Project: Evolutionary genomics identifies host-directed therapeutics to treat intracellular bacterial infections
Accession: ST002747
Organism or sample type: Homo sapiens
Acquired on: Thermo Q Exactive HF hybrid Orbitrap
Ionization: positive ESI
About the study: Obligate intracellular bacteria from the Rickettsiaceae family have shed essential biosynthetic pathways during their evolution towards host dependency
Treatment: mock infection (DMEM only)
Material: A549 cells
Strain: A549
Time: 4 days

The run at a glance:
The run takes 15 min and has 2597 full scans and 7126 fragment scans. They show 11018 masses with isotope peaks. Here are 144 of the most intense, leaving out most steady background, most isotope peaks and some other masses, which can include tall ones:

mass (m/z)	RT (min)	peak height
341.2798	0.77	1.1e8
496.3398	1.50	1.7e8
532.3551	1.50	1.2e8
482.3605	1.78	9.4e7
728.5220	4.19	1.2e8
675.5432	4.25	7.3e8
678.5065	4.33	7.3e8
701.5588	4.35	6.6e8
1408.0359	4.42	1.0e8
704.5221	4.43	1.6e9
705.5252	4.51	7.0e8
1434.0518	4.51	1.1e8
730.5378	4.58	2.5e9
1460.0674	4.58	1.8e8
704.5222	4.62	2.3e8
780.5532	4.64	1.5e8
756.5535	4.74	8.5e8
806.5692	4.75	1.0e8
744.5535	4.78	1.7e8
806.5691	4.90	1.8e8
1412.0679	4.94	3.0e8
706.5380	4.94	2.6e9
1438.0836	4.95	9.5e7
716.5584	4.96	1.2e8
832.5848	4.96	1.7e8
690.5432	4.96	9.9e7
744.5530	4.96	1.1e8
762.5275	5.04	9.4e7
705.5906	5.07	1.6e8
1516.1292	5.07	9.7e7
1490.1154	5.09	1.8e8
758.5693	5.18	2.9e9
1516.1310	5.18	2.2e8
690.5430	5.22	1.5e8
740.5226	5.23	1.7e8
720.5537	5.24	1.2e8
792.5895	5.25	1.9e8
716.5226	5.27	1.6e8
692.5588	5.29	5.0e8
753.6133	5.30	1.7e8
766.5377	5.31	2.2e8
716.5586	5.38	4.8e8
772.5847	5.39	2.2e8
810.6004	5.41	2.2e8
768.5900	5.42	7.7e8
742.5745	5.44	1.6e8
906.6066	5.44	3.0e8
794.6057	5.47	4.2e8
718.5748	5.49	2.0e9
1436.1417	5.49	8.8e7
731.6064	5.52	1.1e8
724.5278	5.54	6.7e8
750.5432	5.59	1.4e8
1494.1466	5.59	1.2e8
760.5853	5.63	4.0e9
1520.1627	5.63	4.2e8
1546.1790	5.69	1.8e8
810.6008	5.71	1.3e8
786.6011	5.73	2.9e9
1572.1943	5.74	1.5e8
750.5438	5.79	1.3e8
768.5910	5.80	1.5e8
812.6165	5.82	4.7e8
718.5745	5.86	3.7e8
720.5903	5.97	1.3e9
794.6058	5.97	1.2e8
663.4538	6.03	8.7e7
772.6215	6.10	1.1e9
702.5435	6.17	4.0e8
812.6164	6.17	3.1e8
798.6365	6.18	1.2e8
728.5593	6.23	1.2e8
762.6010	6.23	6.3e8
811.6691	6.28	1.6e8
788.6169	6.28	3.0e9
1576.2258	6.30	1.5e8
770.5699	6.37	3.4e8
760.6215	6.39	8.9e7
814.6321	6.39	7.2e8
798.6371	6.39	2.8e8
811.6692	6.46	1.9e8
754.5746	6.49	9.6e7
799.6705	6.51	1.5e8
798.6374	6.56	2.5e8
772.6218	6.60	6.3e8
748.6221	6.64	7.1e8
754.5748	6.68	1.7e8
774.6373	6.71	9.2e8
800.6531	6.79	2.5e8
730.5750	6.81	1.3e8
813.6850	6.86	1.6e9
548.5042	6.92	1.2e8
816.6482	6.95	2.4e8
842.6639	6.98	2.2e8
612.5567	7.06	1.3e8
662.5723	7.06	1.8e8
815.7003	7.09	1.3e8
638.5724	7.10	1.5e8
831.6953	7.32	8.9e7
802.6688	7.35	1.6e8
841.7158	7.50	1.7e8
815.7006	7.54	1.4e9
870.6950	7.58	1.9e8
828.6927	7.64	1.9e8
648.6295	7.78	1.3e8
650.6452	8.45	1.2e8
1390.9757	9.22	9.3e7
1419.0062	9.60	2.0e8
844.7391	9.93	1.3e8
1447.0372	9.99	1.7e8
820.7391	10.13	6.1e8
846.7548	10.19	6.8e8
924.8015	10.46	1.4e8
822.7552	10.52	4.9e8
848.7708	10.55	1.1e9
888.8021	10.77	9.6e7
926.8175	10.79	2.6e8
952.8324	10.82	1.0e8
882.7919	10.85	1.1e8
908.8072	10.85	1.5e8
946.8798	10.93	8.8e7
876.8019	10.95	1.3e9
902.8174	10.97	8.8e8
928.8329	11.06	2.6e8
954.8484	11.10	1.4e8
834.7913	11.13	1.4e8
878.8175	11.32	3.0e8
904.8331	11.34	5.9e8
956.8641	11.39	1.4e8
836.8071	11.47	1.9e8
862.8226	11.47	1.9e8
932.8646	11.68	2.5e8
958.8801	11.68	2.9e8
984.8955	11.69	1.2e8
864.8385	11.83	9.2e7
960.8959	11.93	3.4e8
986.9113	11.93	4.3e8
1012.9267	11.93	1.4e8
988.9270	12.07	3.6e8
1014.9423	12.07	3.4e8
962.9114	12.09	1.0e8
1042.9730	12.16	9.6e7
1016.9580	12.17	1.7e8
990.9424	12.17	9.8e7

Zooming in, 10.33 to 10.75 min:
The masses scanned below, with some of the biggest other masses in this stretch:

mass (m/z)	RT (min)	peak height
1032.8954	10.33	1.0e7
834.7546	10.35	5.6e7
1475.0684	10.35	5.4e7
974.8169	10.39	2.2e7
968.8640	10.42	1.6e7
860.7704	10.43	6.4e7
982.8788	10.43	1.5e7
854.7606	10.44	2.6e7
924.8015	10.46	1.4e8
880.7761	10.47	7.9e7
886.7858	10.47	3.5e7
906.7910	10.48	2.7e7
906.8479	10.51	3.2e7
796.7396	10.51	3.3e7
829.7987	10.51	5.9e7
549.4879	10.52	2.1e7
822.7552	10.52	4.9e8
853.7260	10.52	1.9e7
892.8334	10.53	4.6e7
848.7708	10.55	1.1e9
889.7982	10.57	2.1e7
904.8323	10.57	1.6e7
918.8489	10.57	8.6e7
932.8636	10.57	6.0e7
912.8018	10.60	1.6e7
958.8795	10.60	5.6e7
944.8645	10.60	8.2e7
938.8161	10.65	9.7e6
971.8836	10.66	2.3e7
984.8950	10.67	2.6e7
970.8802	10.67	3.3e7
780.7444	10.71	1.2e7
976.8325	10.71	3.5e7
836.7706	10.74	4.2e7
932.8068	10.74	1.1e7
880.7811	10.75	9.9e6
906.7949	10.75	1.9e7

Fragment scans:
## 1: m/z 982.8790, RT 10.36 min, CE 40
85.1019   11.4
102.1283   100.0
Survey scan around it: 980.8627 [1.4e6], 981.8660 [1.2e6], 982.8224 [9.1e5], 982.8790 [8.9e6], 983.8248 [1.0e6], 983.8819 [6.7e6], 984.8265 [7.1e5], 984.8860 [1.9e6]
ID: Best ion formula, uncertain: C63H116NO6+. (p = 0.89). Likely class: Glycerolipids. This scan alone may not settle the call.
Fragment ions:
- 85.1019 = C6H13+

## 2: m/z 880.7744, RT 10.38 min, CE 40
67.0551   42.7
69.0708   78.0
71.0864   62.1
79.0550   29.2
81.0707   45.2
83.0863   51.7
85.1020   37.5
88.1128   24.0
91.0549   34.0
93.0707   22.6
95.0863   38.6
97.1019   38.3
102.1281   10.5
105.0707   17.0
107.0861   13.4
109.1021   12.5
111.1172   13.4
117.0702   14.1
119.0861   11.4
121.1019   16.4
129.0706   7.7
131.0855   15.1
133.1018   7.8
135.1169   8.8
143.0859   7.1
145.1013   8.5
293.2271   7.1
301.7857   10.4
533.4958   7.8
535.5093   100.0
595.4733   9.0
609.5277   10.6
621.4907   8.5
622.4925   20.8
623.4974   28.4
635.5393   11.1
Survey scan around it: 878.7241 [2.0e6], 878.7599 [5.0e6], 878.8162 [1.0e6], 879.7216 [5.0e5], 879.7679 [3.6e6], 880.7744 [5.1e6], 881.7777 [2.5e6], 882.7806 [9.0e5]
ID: Best ion formula, uncertain: C57H102NO5+. (p = 0.56).
Fragment ions:
- 67.0551 = C5H7+
- 69.0708 = C5H9+
- 71.0864 = C5H11+
- 79.0550 = C6H7+
- 81.0707 = C6H9+
- 83.0863 = C6H11+
- 85.1020 = C6H13+
- 91.0549 = C7H7+
- 93.0707 = C7H9+
- 95.0863 = C7H11+
- 97.1019 = C7H13+
- 105.0707 = C8H9+
- 107.0861 = C8H11+
- 109.1021 = C8H13+
- 111.1172 = C8H15+
- 117.0702 = C9H9+
- 119.0861 = C9H11+
- 121.1019 = C9H13+
- 129.0706 = C10H9+
- 131.0855 = C10H11+
- 133.1018 = C10H13+
- 135.1169 = C10H15+
- 143.0859 = C11H11+
- 145.1013 = C11H13+
- 533.4958 = C35H65O3+
- 609.5277 = C41H69O3+

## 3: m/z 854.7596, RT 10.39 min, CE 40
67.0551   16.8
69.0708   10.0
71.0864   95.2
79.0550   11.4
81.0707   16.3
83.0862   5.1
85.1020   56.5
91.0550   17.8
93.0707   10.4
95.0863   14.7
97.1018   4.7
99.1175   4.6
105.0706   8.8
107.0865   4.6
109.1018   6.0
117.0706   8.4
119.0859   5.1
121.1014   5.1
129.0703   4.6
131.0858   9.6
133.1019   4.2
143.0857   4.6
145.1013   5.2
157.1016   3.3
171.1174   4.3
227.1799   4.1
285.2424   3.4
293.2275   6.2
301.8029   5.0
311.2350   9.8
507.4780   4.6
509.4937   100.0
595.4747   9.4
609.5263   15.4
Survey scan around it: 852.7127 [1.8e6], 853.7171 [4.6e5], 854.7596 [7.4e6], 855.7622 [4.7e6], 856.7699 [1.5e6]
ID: Composition C55H100NO5+; not identified further. (p = 0.91). Likely class: Glycerolipids.
Fragment ions:
- 67.0551 = C5H7+
- 69.0708 = C5H9+
- 71.0864 = C5H11+
- 79.0550 = C6H7+
- 81.0707 = C6H9+
- 83.0862 = C6H11+
- 85.1020 = C6H13+
- 91.0550 = C7H7+
- 93.0707 = C7H9+
- 95.0863 = C7H11+
- 97.1018 = C7H13+
- 99.1175 = C7H15+
- 105.0706 = C8H9+
- 107.0865 = C8H11+
- 109.1018 = C8H13+
- 117.0706 = C9H9+
- 119.0859 = C9H11+
- 121.1014 = C9H13+
- 129.0703 = C10H9+
- 131.0858 = C10H11+
- 133.1019 = C10H13+
- 143.0857 = C11H11+
- 145.1013 = C11H13+
- 171.1174 = C13H15+
- 227.1799 = C17H23+
- 293.2275 = C22H29+
- 609.5263 = C41H69O3+

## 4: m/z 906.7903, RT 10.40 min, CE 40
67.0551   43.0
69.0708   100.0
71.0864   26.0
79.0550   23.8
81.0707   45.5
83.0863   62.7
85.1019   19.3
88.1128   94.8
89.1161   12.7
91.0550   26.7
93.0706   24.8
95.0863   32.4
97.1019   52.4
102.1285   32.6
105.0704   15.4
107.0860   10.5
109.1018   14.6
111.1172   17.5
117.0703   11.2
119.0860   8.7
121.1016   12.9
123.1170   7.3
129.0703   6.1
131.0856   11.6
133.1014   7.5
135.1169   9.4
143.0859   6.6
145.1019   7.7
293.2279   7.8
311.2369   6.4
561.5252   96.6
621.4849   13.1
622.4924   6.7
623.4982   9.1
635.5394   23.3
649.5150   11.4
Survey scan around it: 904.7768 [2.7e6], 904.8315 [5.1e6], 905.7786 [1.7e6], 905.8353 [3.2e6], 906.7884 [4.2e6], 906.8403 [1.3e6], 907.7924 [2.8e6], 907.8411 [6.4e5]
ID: Best ion formula, uncertain: C59H104NO5+. (p = 0.74).
Fragment ions:
- 67.0551 = C5H7+
- 69.0708 = C5H9+
- 71.0864 = C5H11+
- 79.0550 = C6H7+
- 81.0707 = C6H9+
- 83.0863 = C6H11+
- 85.1019 = C6H13+
- 91.0550 = C7H7+
- 93.0706 = C7H9+
- 95.0863 = C7H11+
- 97.1019 = C7H13+
- 105.0704 = C8H9+
- 107.0860 = C8H11+
- 109.1018 = C8H13+
- 111.1172 = C8H15+
- 117.0703 = C9H9+
- 119.0860 = C9H11+
- 121.1016 = C9H13+
- 123.1170 = C9H15+
- 129.0703 = C10H9+
- 131.0856 = C10H11+
- 133.1014 = C10H13+
- 135.1169 = C10H15+
- 143.0859 = C11H11+
- 145.1019 = C11H13+
- 293.2279 = C22H29+

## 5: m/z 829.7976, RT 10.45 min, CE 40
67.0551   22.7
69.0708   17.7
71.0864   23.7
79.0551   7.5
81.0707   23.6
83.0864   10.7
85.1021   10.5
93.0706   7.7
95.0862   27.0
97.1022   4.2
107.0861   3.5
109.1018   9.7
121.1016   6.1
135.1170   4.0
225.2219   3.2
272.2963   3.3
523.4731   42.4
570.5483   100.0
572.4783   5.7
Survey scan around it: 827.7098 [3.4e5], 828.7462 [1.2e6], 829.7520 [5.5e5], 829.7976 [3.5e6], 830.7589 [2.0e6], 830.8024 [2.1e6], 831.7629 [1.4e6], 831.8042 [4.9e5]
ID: Small ions: 121.1016 C9H13+, 109.1018 C8H13+, 95.0862 C7H11+, 93.0706 C7H9+, 85.1021 C6H13+, 83.0864 C6H11+, 81.0707 C6H9+, 79.0551 C6H7+, 71.0864 C5H11+, 69.0708 C5H9+, 67.0551 C5H7+.

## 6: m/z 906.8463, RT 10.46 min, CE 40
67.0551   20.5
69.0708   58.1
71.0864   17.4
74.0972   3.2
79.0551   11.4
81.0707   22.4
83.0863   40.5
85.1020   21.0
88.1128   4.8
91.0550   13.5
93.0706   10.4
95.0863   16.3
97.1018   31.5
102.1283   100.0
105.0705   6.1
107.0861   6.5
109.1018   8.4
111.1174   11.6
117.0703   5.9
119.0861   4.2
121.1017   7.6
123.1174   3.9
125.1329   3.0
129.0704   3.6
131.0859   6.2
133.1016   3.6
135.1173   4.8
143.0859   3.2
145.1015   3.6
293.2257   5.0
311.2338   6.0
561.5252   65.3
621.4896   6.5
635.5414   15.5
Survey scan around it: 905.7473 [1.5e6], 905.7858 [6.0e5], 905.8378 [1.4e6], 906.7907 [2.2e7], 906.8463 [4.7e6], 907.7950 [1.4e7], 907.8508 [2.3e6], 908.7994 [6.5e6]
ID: Best ion formula, uncertain: C57H112NO6+. (p = 0.56) The spectrum may be mixed.
Fragment ions:
- 67.0551 = C5H7+
- 69.0708 = C5H9+
- 71.0864 = C5H11+
- 79.0551 = C6H7+
- 81.0707 = C6H9+
- 83.0863 = C6H11+
- 85.1020 = C6H13+
- 91.0550 = C7H7+
- 93.0706 = C7H9+
- 95.0863 = C7H11+
- 97.1018 = C7H13+
- 105.0705 = C8H9+
- 107.0861 = C8H11+
- 109.1018 = C8H13+
- 111.1174 = C8H15+
- 117.0703 = C9H9+
- 119.0861 = C9H11+
- 121.1017 = C9H13+
- 131.0859 = C10H11+
- 135.1173 = C10H15+

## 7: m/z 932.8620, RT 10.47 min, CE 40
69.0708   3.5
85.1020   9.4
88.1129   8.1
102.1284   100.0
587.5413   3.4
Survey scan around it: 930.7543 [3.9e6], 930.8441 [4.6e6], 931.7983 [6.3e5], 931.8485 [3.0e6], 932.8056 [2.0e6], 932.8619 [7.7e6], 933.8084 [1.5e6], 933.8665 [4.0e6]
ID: Best ion formula, uncertain: C59H114NO6+. (p = 0.80).
Fragment ions:
- 85.1020 = C6H13+

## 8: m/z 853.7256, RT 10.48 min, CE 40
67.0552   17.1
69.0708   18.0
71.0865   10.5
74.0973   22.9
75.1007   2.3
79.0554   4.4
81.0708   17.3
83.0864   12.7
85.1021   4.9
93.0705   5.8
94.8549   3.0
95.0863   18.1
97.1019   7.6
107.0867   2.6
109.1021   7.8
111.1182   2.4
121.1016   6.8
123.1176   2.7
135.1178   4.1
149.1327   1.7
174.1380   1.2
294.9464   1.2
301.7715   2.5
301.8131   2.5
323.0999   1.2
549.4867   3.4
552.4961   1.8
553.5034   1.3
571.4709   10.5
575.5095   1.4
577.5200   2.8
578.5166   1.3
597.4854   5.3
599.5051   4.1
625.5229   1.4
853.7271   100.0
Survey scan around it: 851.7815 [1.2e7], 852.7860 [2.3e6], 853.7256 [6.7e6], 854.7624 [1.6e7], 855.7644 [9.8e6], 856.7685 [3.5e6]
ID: Best ion formula, uncertain: C53H98NaO6+. (p = 0.88). Likely class: Glycerolipids.
Fragment ions:
- 67.0552 = C5H7+
- 69.0708 = C5H9+
- 71.0865 = C5H11+
- 79.0554 = C6H7+
- 81.0708 = C6H9+
- 83.0864 = C6H11+
- 85.1021 = C6H13+
- 93.0705 = C7H9+
- 95.0863 = C7H11+
- 97.1019 = C7H13+
- 107.0867 = C8H11+
- 109.1021 = C8H13+
- 111.1182 = C8H15+
- 121.1016 = C9H13+
- 123.1176 = C9H15+
- 135.1178 = C10H15+
- 149.1327 = C11H17+
- 577.5200 = C35H70NaO4+
- 853.7271 = C53H98NaO6+ precursor

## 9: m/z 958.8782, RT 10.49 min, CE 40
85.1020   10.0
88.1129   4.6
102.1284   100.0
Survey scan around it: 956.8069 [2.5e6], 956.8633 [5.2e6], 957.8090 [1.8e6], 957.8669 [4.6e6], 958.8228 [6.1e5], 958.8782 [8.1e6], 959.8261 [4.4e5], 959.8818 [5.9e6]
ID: Best ion formula, uncertain: C61H116NO6+. This scan alone may not settle the call. (p = 0.79).
Fragment ions:
- 85.1020 = C6H13+

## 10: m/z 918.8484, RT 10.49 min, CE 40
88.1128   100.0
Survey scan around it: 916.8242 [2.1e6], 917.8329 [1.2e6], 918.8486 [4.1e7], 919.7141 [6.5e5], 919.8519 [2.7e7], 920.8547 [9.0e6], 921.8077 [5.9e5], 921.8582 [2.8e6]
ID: Best ion formula, uncertain: C58H112NO6+. (p = 0.82)

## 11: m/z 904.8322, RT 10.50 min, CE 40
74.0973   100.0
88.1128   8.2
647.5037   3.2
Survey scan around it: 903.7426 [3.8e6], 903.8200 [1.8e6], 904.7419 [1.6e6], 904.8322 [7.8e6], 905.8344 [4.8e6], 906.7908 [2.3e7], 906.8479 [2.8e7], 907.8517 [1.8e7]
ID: Best ion formula, uncertain: C57H110NO6+. (p = 0.83)

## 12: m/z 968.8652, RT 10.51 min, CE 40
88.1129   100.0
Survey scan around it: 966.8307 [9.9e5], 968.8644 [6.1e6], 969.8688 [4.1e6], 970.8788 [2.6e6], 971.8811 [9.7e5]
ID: Best ion formula, uncertain: C62H114NO6+. (p = 0.83)

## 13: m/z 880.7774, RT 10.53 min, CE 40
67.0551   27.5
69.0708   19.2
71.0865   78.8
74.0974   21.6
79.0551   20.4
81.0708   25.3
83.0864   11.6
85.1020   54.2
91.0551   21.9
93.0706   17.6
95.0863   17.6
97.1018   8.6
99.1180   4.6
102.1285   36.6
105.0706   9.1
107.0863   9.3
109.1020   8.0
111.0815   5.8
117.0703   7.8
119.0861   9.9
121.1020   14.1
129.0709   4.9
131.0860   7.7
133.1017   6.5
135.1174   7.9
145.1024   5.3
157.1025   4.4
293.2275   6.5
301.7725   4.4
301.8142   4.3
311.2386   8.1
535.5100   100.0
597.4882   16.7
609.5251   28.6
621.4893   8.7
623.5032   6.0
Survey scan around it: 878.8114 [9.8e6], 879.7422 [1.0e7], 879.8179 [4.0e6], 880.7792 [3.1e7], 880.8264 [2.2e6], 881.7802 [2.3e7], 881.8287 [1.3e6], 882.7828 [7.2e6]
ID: Best ion formula, uncertain: C57H102NO5+. (p = 0.56).
Fragment ions:
- 67.0551 = C5H7+
- 69.0708 = C5H9+
- 71.0865 = C5H11+
- 79.0551 = C6H7+
- 81.0708 = C6H9+
- 83.0864 = C6H11+
- 85.1020 = C6H13+
- 91.0551 = C7H7+
- 93.0706 = C7H9+
- 95.0863 = C7H11+
- 97.1018 = C7H13+
- 99.1180 = C7H15+
- 105.0706 = C8H9+
- 107.0863 = C8H11+
- 109.1020 = C8H13+
- 111.0815 = C7H11O+
- 117.0703 = C9H9+
- 119.0861 = C9H11+
- 121.1020 = C9H13+
- 129.0709 = C10H9+
- 131.0860 = C10H11+
- 133.1017 = C10H13+
- 135.1174 = C10H15+
- 145.1024 = C11H13+
- 157.1025 = C12H13+
- 293.2275 = C22H29+
- 311.2386 = C22H31O+
- 535.5100 = C35H67O3+

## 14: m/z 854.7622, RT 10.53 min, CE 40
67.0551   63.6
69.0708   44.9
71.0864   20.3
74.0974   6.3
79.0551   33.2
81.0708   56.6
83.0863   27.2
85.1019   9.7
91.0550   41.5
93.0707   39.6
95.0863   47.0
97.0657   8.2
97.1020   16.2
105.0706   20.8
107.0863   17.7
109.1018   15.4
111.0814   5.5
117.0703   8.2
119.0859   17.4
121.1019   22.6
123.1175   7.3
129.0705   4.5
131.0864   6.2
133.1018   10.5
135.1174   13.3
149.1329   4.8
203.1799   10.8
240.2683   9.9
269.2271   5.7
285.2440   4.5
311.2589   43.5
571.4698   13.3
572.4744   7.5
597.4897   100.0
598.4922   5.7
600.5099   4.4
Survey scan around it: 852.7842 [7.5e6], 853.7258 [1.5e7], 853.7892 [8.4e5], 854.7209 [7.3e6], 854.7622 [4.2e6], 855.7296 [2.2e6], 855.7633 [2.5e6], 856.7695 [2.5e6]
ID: Best ion formula, uncertain: C55H100NO5+. The spectrum may be mixed.
Fragment ions:
- 67.0551 = C5H7+
- 69.0708 = C5H9+
- 71.0864 = C5H11+
- 79.0551 = C6H7+
- 81.0708 = C6H9+
- 83.0863 = C6H11+
- 85.1019 = C6H13+
- 91.0550 = C7H7+
- 93.0707 = C7H9+
- 95.0863 = C7H11+
- 97.0657 = C6H9O+
- 97.1020 = C7H13+
- 105.0706 = C8H9+
- 107.0863 = C8H11+
- 109.1018 = C8H13+
- 111.0814 = C7H11O+
- 117.0703 = C9H9+
- 119.0859 = C9H11+
- 121.1019 = C9H13+
- 123.1175 = C9H15+
- 129.0705 = C10H9+
- 131.0864 = C10H11+
- 133.1018 = C10H13+
- 135.1174 = C10H15+
- 149.1329 = C11H17+
- 203.1799 = C15H23+
- 269.2271 = C20H29+
- 285.2440 = C17H33O3+
- 311.2589 = C19H35O3+
- 597.4897 = C39H65O4+

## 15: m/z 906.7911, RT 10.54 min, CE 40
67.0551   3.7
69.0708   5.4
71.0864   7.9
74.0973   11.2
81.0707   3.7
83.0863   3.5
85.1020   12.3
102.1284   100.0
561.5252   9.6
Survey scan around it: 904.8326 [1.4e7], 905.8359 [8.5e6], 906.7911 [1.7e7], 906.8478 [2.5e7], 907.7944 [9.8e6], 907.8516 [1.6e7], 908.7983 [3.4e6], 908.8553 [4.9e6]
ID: Best ion formula, uncertain: C59H104NO5+. (p = 0.74) The spectrum may be mixed.
Fragment ions:
- 69.0708 = C5H9+
- 71.0864 = C5H11+
- 85.1020 = C6H13+

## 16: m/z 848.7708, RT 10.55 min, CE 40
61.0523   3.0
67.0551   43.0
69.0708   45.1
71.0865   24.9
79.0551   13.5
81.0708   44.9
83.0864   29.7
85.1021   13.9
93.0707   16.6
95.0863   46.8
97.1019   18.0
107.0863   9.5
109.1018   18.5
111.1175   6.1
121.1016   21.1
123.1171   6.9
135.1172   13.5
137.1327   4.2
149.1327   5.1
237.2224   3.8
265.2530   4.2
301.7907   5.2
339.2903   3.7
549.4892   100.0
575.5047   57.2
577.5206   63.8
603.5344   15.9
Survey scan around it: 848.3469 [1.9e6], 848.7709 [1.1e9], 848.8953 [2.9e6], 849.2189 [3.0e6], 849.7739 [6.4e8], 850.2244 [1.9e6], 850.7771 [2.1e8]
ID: [M+NH4]+ of TG 50:2, C53H98O6 (rule-based lipid annotation). Only the total of carbons and double bonds is known.
Fragment ions:
- 67.0551 = C5H7+
- 69.0708 = C5H9+
- 71.0865 = C5H11+
- 79.0551 = C6H7+
- 81.0708 = C6H9+
- 83.0864 = C6H11+
- 85.1021 = C6H13+
- 93.0707 = C7H9+
- 95.0863 = C7H11+
- 97.1019 = C7H13+
- 107.0863 = C8H11+
- 109.1018 = C8H13+
- 111.1175 = C8H15+
- 121.1016 = C9H13+
- 123.1171 = C9H15+
- 135.1172 = C10H15+
- 137.1327 = C10H17+
- 149.1327 = C11H17+
- 577.5206 = C37H69O4+

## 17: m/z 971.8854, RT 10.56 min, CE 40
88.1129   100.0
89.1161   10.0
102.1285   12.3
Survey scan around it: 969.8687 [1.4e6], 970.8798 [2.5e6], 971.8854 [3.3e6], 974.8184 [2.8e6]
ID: Best ion formula, uncertain: C62H116NO6+. What was isolated is the M+1 isotope of that ion. (p = 0.82)

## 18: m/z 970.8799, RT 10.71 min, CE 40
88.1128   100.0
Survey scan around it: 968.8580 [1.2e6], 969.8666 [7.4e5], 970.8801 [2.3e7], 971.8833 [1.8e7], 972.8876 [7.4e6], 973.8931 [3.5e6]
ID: Composition C62H116NO6+; not identified further. (p = 0.90) Likely class: Glycerolipids.

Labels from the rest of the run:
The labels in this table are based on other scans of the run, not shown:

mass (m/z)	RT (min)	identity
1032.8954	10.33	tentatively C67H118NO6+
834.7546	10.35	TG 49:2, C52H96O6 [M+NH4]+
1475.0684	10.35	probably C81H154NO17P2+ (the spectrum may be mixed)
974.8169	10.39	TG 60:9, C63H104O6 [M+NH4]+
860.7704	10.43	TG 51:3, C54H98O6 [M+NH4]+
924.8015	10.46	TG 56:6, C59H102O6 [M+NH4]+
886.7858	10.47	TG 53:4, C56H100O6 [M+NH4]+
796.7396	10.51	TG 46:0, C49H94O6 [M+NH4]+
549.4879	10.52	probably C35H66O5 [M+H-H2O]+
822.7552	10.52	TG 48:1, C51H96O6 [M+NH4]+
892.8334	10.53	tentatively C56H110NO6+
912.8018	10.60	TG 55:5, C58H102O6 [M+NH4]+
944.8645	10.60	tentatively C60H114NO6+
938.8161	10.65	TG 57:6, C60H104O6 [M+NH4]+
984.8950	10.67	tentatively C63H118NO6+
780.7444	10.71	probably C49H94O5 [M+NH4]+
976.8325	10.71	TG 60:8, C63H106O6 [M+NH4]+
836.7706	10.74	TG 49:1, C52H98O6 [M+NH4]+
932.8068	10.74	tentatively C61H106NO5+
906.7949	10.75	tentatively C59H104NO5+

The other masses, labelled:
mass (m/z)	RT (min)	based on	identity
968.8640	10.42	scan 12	tentatively C62H114NO6+
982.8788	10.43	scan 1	tentatively C63H116NO6+
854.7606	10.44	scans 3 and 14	C55H100NO5+
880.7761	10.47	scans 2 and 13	tentatively C57H102NO5+
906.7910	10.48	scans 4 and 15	tentatively C59H104NO5+
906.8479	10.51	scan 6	tentatively C57H112NO6+ (the spectrum may be mixed)
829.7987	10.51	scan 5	no label
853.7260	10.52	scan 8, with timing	probably [M+Na]+ of the molecule that gives 848.7708 (TG 50:2)
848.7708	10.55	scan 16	TG 50:2, C53H98O6 [M+NH4]+
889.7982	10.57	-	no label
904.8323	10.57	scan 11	tentatively C57H110NO6+
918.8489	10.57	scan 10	tentatively C58H112NO6+
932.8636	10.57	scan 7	tentatively C59H114NO6+
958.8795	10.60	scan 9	tentatively C61H116NO6+
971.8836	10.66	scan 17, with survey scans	probably an isotope peak of 970.8802
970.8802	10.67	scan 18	C62H116NO6+
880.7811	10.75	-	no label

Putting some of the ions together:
- At 10.55 min, 2 masses probably come from one molecule, TG 50:2 (C53H98O6): 848.7708 [M+NH4]+ and 853.7260 [M+Na]+.